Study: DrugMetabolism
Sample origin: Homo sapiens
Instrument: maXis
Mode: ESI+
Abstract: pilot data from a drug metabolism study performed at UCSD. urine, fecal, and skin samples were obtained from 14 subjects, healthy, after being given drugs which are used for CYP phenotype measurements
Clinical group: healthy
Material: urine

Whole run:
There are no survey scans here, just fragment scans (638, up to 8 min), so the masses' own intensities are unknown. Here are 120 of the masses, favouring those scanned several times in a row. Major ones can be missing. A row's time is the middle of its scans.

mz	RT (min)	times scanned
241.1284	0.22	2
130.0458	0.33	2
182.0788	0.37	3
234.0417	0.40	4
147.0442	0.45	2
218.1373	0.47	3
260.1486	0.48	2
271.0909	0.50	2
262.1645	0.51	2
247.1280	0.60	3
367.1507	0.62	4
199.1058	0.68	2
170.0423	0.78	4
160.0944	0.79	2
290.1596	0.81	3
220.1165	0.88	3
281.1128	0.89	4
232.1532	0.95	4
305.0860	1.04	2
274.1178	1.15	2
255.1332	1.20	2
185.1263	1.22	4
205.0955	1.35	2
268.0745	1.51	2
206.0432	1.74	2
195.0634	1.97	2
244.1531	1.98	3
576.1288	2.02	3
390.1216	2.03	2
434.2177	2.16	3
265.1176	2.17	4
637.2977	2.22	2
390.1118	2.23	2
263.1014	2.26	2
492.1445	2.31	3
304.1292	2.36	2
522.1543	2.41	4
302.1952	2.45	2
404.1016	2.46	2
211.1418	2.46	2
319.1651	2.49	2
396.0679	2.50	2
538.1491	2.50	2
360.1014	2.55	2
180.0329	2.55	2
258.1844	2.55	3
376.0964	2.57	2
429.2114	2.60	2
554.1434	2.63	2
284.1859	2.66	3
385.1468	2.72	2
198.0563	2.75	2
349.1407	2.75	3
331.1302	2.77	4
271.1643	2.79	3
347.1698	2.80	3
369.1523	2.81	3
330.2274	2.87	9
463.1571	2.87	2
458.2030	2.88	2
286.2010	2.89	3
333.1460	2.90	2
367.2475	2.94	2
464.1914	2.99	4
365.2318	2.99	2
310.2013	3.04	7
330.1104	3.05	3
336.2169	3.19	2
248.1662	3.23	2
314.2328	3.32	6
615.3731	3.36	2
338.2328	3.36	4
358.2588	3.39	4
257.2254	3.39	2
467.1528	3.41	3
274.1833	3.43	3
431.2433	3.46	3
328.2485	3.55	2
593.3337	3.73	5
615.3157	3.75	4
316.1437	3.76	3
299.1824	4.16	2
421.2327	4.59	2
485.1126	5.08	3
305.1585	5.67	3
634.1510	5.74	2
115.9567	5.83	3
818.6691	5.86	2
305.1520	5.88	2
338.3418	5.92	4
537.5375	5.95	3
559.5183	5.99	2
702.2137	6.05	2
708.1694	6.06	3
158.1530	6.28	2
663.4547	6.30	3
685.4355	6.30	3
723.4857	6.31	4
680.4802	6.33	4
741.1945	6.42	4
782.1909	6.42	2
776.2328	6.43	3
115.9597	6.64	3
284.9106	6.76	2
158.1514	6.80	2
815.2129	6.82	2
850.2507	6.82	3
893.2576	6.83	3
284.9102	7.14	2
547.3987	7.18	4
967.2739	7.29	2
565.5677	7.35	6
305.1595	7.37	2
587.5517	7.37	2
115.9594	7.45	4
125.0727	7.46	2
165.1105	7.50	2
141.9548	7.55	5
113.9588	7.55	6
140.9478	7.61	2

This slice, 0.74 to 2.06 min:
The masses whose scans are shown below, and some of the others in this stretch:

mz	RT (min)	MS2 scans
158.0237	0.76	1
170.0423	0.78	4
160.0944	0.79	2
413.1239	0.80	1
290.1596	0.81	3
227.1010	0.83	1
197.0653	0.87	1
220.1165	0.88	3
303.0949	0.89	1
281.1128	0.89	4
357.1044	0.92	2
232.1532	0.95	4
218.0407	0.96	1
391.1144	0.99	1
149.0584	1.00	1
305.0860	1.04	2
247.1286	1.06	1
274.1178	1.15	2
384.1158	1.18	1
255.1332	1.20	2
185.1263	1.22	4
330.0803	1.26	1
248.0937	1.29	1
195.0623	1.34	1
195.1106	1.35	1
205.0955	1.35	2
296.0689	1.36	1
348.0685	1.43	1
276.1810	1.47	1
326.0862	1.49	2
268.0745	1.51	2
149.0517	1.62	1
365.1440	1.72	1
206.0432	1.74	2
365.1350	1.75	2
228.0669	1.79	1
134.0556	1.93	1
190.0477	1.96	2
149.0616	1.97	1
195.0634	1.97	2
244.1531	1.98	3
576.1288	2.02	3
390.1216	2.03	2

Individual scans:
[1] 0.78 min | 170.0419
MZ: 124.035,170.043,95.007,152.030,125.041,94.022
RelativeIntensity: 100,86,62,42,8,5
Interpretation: Precursor loses H2O to 152.030, CH2O2 to 124.035.

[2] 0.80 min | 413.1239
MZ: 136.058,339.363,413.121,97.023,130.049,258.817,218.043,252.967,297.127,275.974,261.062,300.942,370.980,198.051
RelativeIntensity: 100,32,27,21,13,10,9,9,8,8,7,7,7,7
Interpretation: Likely formula C15H20N6O6S ([M+H]+, ion C15H21N6O6S+). Estimated probability 0.90. Likely class: 5'-deoxyribonucleosides. A better scan would help confirm this.
Assigned peaks:
130.049: C5H8NO3+
198.051: C7H8N3O4+
413.121: C15H21N6O6S+ precursor
Structure candidates for C15H20N6O6S [M+H]+, most likely first:
CC(=O)NC(CSCC1OC(n2cnc3c(N)ncnc32)C(O)C1O)C(=O)O (in silico): 19%
none of these: 81%

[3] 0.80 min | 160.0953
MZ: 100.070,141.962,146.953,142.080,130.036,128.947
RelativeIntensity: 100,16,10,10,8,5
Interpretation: The ion is C7H14NO3+. A better scan would help confirm this. Much of the strong signal is not assigned to this ion.

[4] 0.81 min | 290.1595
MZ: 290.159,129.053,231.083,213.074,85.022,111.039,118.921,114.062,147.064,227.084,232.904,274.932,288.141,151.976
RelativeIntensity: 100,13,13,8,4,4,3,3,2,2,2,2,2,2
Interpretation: Ion formula probably C13H24NO6+.

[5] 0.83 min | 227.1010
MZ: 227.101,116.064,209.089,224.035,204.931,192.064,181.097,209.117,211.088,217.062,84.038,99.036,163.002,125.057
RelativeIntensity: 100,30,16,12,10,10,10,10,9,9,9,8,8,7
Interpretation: The ion is C10H15N2O4+. A better scan would help confirm this.

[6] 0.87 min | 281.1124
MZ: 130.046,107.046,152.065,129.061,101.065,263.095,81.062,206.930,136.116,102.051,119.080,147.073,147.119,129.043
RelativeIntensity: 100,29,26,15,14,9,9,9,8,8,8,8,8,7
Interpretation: The ion is C13H17N2O5+. A better scan would help confirm this. Much of the strong signal is not assigned to this ion.

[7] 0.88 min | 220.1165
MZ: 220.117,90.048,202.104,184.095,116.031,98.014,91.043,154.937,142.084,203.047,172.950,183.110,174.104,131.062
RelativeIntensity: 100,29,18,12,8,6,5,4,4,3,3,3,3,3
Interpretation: The ion is C9H18NO5+. A better scan would help confirm this.

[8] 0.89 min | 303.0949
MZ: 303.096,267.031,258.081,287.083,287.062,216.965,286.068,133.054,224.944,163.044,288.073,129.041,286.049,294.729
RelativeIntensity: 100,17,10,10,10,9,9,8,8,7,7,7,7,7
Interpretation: The ion is C13H16N2NaO5+. Another ion of the same compound would help confirm this.

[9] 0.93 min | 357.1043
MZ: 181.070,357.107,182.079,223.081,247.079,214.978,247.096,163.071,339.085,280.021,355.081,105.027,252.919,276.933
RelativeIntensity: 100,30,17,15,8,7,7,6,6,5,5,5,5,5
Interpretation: Formula candidates: C13H17N4O8+ 0.17; C16H16F3N2O4+ 0.09. Precursor loses C6H8O6 to 181.070.

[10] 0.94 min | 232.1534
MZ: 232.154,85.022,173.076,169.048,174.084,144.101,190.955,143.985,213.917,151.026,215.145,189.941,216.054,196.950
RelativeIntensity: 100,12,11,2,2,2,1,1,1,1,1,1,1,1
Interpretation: The ion is C11H22NO4+. A better scan would help confirm this.

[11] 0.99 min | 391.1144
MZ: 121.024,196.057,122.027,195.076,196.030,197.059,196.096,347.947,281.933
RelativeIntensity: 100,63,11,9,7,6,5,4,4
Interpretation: Likely formula C9H9NO4 ([2M+H]+, ion C18H19N2O8+). Another ion of the same compound would help confirm this. Estimated probability 0.86.
Assigned peaks:
121.024: C2H5N2O4+
195.076: C9H11N2O3+
196.096: C10H14NO3+

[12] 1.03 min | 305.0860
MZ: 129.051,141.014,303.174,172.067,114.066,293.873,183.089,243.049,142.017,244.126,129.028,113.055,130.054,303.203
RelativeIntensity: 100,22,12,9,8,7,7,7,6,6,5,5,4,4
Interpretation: Ion formula probably C12H17O9+. A better scan would help confirm this. Much of the strong signal is not assigned to this ion.

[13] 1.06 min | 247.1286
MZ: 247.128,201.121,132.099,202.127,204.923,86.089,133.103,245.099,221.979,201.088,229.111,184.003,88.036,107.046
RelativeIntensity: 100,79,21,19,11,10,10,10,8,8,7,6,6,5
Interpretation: The ion is C10H19N2O5+. A better scan would help confirm this.

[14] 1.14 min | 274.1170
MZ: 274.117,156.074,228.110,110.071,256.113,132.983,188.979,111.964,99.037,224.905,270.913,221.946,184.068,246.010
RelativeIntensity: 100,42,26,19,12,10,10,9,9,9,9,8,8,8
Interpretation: [M+H]+ of C14H15N3O3; a weak lead is O=C(Cc1ccccc1)NC(Cc1cnc[nH]1)C(=O)O or something close to it.

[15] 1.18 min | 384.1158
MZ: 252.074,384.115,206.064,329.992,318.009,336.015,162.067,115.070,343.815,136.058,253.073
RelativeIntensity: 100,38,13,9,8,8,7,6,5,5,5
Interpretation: [M+H]+ of C14H17N5O8, probably S-N6-succinyladenosine, O=C(O)CC(Nc1ncnc2c1ncn2C1OC(CO)C(O)C1O)C(=O)O. Estimated probability 0.76.
Assigned peaks:
252.074: C9H10N5O4+ from *n1cnc2c(NC(CC(=O)O)C(=O)O)ncnc21
253.073: C13H9N4O2+
384.115: C14H18N5O8+ precursor
Structure candidates for C14H17N5O8 [M+H]+, most likely first:
S-N6-succinyladenosine, O=C(O)CC(Nc1ncnc2c1ncn2C1OC(CO)C(O)C1O)C(=O)O: 76%
none of these: 24%

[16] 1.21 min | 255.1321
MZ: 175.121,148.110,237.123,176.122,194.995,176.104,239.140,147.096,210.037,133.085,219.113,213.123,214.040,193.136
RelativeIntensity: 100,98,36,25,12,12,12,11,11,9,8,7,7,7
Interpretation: Tentatively pyrraline, NC(CCCCn1c(C=O)ccc1CO)C(=O)O (C12H18N2O4, [M+H]+). Estimated probability 0.63. Likely class: Carboxylic acids and derivatives.
Assigned peaks:
133.085: C6H13O3+
175.121: C11H15N2+
213.123: C10H17N2O3+
219.113: C12H15N2O2+
237.123: C12H17N2O3+
Structure candidates for C12H18N2O4 [M+H]+, most likely first:
pyrraline, NC(CCCCn1c(C=O)ccc1CO)C(=O)O: 63%
NCCCCC(C(=O)O)n1c(C=O)ccc1CO (in silico): 3%
none of these: 34%

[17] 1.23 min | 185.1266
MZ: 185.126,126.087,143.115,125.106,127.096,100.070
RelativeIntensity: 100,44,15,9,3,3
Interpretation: The ion is C9H17N2O2+. A better scan would help confirm this.

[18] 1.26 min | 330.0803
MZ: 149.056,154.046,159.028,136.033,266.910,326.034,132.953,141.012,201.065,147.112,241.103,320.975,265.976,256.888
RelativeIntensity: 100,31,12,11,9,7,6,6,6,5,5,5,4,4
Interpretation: Ion formula probably C13H16NO9+. A better scan would help confirm this. Much of the strong signal is not assigned to this ion.

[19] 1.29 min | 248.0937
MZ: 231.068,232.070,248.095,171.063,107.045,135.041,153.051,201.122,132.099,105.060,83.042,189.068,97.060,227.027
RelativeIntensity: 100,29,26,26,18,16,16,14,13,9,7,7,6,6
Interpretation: Ion formula probably C10H18NO4S+. A better scan would help confirm this. Estimated probability 0.83.
Assigned peaks:
171.063: C8H11O4+
231.068: C10H15O4S+
248.095: C10H18NO4S+ precursor

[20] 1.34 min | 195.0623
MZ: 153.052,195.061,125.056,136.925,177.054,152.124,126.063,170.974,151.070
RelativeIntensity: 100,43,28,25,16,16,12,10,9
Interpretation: Formula candidates: C8H10F3O2+ 0.12. Precursor loses C2H2O to 153.052.

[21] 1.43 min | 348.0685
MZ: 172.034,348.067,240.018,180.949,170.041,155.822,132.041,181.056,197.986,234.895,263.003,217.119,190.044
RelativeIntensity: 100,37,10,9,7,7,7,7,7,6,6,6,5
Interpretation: Ion formula probably C14H15NNaO8+. Another ion of the same compound would help confirm this. Estimated probability 0.71.
Assigned peaks:
132.041: C6H7NNaO+
170.041: C5H9NNaO4+
172.034: C8H7NNaO2+
348.067: C14H15NNaO8+ precursor

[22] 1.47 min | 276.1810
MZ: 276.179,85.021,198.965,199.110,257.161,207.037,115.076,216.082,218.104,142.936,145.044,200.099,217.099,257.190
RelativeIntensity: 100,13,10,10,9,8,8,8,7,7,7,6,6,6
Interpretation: The ion is C13H26NO5+. A better scan would help confirm this.

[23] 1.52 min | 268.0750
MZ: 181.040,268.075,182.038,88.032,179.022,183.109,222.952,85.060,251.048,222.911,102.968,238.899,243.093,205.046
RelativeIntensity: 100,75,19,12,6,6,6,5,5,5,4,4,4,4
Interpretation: Tentatively COc1ccc2nc(SCC(N)C(=O)O)[nH]c2c1 (C11H13N3O3S, [M+H]+). A better scan would help confirm this. Estimated probability 0.66.
Assigned peaks:
182.038: C7H8N3OS+
251.048: C11H11N2O3S+
268.075: C11H14N3O3S+ precursor
Structure candidates for C11H13N3O3S [M+H]+, most likely first:
COc1ccc2nc(SCC(N)C(=O)O)[nH]c2c1: 66%
none of these: 34%

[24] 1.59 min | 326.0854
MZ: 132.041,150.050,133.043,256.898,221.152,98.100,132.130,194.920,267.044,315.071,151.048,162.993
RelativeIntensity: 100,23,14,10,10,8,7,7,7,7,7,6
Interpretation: Ion formula probably C14H16NO8+. Estimated probability 0.64.

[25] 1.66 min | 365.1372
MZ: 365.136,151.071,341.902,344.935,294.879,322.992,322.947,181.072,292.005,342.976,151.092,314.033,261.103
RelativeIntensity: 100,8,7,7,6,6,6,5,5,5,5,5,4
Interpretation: The ion is C20H22NaO5+. Another ion of the same compound would help confirm this.

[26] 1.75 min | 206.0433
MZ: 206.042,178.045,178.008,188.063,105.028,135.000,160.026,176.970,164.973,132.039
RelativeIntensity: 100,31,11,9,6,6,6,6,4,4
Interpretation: Ion formula probably C10H8NO4+.

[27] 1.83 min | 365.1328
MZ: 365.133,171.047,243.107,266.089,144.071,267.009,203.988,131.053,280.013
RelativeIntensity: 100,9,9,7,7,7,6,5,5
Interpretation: Ion formula probably C20H22NaO5+. Another ion of the same compound would help confirm this.

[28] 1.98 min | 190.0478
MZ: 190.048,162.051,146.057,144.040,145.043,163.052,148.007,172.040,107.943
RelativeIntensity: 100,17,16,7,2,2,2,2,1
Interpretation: Ion formula probably C10H8NO3+. A better scan would help confirm this.

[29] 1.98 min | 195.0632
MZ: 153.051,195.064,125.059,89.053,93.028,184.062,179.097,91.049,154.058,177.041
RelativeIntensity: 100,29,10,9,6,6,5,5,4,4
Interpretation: The ion is C10H11O4+. A better scan would help confirm this. Much of the strong signal is not assigned to this ion.

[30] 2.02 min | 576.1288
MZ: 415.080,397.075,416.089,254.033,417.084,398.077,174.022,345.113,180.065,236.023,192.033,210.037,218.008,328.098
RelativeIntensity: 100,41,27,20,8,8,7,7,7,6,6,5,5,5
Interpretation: Formula candidates: C33H22NO9+ 0.16.

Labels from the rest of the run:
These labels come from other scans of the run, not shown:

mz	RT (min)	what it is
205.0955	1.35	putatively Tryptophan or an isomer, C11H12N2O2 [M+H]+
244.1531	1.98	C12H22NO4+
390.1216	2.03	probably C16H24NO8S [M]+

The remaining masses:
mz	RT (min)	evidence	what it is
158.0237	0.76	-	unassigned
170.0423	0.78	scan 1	unassigned
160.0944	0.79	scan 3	probably C7H14NO3+ (the spectrum may be mixed)
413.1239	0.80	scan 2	probably C15H20N6O6S [M+H]+
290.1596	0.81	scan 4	tentatively C13H24NO6+
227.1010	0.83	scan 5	probably C10H15N2O4+
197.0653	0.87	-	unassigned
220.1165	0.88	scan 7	probably C9H18NO5+
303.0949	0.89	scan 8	probably C13H16N2NaO5+
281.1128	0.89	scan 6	probably C13H17N2O5+ (the spectrum may be mixed)
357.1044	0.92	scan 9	unassigned
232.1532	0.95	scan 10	probably C11H22NO4+
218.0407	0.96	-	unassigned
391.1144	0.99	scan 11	probably C9H9NO4 [2M+H]+
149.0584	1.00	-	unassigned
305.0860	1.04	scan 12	tentatively C12H17O9+ (the spectrum may be mixed)
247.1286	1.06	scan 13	probably C10H19N2O5+
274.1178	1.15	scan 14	tentatively O=C(Cc1ccccc1)NC(Cc1cnc[nH]1)C(=O)O or an isomer, C14H15N3O3 [M+H]+
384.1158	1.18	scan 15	likely S-N6-succinyladenosine, C14H17N5O8 [M+H]+
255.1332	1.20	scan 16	tentatively pyrraline, C12H18N2O4 [M+H]+
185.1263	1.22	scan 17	probably C9H17N2O2+
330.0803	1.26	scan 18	tentatively C13H16NO9+ (the spectrum may be mixed)
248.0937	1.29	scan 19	tentatively C10H18NO4S+
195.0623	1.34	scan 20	unassigned
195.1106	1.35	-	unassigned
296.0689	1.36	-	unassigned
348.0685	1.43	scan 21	tentatively C14H15NNaO8+
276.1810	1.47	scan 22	probably C13H26NO5+
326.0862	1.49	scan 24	tentatively C14H16NO8+
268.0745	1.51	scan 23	tentatively COc1ccc2nc(SCC(N)C(=O)O)[nH]c2c1, C11H13N3O3S [M+H]+
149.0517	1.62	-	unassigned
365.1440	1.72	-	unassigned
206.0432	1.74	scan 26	tentatively C10H8NO4+
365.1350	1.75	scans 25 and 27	probably C20H22NaO5+
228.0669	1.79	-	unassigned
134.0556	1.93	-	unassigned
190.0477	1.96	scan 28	tentatively C10H8NO3+
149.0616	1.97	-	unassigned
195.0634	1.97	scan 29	probably C10H11O4+ (the spectrum may be mixed)
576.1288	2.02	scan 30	unassigned